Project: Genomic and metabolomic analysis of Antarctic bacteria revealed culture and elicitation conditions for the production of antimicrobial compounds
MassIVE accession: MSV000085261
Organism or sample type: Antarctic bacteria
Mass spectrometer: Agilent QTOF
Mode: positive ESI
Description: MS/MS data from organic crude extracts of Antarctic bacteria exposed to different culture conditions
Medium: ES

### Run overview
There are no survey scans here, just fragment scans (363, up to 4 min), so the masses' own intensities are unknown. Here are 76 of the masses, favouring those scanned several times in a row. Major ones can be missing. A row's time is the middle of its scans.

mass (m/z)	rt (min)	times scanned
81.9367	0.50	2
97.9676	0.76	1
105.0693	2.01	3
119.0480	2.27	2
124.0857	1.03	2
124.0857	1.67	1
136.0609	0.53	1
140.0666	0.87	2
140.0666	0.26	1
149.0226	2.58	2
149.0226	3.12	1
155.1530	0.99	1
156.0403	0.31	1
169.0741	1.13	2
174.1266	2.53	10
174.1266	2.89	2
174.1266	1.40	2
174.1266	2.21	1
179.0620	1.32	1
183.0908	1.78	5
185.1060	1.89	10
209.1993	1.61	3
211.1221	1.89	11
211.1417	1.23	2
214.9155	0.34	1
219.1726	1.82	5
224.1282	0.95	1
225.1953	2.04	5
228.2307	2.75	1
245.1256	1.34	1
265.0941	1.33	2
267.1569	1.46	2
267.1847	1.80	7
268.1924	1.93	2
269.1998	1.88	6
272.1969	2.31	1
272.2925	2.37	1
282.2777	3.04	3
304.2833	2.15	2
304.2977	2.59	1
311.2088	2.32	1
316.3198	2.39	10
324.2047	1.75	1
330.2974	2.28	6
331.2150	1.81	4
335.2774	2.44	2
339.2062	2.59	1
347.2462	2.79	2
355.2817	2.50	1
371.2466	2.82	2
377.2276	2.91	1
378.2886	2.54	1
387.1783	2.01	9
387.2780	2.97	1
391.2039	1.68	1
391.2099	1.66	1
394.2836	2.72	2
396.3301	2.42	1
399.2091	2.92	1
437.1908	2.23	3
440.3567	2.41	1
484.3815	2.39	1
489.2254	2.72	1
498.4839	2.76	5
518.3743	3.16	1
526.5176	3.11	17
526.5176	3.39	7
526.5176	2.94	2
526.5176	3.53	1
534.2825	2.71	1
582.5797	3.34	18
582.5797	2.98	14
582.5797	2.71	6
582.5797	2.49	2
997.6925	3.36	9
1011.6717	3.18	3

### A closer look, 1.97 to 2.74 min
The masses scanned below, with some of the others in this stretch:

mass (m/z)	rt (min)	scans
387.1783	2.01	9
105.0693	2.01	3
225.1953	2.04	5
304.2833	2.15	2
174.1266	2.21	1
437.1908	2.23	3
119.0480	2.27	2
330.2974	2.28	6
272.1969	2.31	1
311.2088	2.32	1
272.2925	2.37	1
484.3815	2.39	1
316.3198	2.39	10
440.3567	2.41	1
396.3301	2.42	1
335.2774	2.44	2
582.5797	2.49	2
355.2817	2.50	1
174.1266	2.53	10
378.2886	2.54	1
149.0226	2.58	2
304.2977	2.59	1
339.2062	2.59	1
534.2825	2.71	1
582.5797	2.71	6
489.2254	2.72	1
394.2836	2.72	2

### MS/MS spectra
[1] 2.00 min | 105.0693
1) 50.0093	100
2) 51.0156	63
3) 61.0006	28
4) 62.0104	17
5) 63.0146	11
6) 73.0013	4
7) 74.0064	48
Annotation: Ion formula C8H9+; adduct and structure open. Much of the strong signal is not assigned to this ion.

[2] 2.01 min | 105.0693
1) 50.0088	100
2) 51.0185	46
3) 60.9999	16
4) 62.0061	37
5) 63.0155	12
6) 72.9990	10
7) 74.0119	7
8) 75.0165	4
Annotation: Ion formula C8H9+; adduct and structure open. Much of the strong signal is not assigned to this ion.

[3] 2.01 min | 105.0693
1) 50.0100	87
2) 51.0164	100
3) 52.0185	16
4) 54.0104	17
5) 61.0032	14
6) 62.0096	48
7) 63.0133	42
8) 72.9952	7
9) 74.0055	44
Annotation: Ion formula C8H9+; adduct and structure open. Much of the strong signal is not assigned to this ion.

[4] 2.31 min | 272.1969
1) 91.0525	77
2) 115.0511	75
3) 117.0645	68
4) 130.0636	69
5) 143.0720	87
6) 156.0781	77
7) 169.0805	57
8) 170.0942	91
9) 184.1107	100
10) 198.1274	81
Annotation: Ranked ion formulas (unconfirmed): C13H26N3O3+, score 0.14. Fragments with one fitting formula: 117.0645 C4H9N2O2+.

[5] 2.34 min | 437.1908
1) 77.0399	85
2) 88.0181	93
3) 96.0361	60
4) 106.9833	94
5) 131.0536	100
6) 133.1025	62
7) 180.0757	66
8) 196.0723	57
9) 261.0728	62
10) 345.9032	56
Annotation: Tentative composition C24H30NaO6+. A better scan would help confirm this.

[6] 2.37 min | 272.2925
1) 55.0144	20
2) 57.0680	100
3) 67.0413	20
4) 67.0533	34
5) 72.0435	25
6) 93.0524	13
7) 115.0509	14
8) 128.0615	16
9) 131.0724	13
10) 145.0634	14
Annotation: Tentative composition C17H38NO+. A better scan would help confirm this. Much of the strong signal is not assigned to this ion.

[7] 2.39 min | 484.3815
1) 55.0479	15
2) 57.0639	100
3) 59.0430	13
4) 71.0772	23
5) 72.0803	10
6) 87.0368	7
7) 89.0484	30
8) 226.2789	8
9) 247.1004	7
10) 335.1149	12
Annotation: Ion formula C24H54NO8+; adduct and structure open. A better scan would help confirm this. Much of the strong signal is not assigned to this ion.

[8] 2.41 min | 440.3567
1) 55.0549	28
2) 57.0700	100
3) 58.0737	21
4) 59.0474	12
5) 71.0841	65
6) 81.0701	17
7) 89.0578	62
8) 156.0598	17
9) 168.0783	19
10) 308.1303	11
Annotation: Peaks explained: 89.0578 C4H9O2+, 81.0701 C6H9+, 71.0841 C5H11+, 59.0474 C3H7O+, 57.0700 C4H9+, 55.0549 C4H7+. Ion C22H50NO7+, likely [M+NH4]+ of C22H46O7; structure open.
Candidates for C22H46O7 [M+NH4]+, with the chance of each: CCCCCCCCCCOCCOCCOCCOCCOCCOCCO 50% | not listed 50%

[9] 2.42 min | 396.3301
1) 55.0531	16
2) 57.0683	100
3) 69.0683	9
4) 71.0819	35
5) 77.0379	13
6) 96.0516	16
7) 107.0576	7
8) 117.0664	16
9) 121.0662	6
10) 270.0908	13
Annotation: Ion C20H46NO6+, likely [M+NH4]+ of C20H42O6; structure open. Class: Organooxygen compounds. A better scan would help confirm this.

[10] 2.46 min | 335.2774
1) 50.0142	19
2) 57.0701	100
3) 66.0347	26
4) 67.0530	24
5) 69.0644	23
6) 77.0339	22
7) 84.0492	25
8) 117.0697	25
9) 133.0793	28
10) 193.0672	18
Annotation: Ion formula C18H39O5+; adduct and structure open. A better scan would help confirm this. Much of the strong signal is not assigned to this ion.

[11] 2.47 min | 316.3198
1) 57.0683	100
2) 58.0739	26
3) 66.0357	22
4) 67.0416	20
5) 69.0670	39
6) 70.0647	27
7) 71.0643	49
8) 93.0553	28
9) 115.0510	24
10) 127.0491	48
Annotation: Ion formula C19H42NO2+; adduct and structure open. A better scan would help confirm this. Much of the strong signal is not assigned to this ion.

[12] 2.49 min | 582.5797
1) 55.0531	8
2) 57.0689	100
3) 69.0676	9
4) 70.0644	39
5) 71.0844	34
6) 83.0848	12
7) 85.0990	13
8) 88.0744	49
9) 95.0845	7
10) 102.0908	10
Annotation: Ranked ion formulas (unconfirmed): C37H76NO3+, score 0.82. Top candidate: [M+H]+ of C37H75NO3. Assuming C37H76NO3+: assigned product ions: 102.0908 C5H12NO+, 88.0744 C4H10NO+, 83.0848 C6H11+, 71.0844 C5H11+, 70.0644 C4H8N+, 57.0689 C4H9+.

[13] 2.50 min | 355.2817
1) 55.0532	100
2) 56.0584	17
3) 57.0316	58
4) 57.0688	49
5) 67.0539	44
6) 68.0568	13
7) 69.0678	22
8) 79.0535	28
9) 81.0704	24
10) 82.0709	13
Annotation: Tentative composition C21H39O4+. A better scan would help confirm this.

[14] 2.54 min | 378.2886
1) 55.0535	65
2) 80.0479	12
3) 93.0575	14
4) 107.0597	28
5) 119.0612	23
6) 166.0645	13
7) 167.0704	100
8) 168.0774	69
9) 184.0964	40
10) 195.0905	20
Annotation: Fragments with one fitting formula: 55.0535 C4H7+.

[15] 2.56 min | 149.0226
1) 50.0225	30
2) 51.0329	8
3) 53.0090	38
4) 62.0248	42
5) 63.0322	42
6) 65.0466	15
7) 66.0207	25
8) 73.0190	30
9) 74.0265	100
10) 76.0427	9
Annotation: Tentative composition C8H5O3+. Much of the strong signal is not assigned to this ion.

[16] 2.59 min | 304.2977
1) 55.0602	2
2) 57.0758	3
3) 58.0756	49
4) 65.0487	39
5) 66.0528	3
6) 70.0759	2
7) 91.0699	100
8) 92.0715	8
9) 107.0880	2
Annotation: Ion formula C21H38N+; adduct and structure open. Much of the strong signal is not assigned to this ion.

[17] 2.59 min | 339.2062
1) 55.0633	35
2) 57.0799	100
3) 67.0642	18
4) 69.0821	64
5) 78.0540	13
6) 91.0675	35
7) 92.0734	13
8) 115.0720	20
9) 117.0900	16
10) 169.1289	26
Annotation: Tentative composition C21H27N2O2+. A better scan would help confirm this. Much of the strong signal is not assigned to this ion.

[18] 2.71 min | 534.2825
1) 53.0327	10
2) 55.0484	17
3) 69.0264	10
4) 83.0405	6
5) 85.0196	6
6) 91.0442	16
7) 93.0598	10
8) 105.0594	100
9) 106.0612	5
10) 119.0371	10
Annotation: Tentative composition C35H37N2O3+. What was isolated is the M+1 isotope of that ion.

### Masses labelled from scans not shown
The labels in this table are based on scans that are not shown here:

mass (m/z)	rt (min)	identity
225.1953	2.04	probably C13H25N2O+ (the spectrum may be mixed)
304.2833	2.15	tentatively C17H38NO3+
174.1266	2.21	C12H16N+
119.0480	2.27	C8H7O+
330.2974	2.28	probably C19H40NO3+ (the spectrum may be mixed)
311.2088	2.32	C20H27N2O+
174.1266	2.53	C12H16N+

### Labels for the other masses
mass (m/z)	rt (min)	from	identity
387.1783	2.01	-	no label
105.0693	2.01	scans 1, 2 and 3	probably C8H9+ (the spectrum may be mixed)
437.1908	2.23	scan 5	tentatively C24H30NaO6+
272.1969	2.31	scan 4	no label
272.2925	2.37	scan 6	tentatively C17H38NO+ (the spectrum may be mixed)
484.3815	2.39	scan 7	probably C24H54NO8+ (the spectrum may be mixed)
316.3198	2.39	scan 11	probably C19H42NO2+ (the spectrum may be mixed)
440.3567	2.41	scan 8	probably C22H46O7 [M+NH4]+
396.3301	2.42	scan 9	probably C20H42O6 [M+NH4]+
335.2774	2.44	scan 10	probably C18H39O5+ (the spectrum may be mixed)
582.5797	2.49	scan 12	no label
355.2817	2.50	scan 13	tentatively C21H39O4+
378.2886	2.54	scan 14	no label
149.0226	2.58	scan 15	tentatively C8H5O3+ (the spectrum may be mixed)
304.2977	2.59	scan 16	probably C21H38N+ (the spectrum may be mixed)
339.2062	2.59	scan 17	tentatively C21H27N2O2+ (the spectrum may be mixed)
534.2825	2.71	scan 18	perhaps an isotope peak of C35H37N2O3+
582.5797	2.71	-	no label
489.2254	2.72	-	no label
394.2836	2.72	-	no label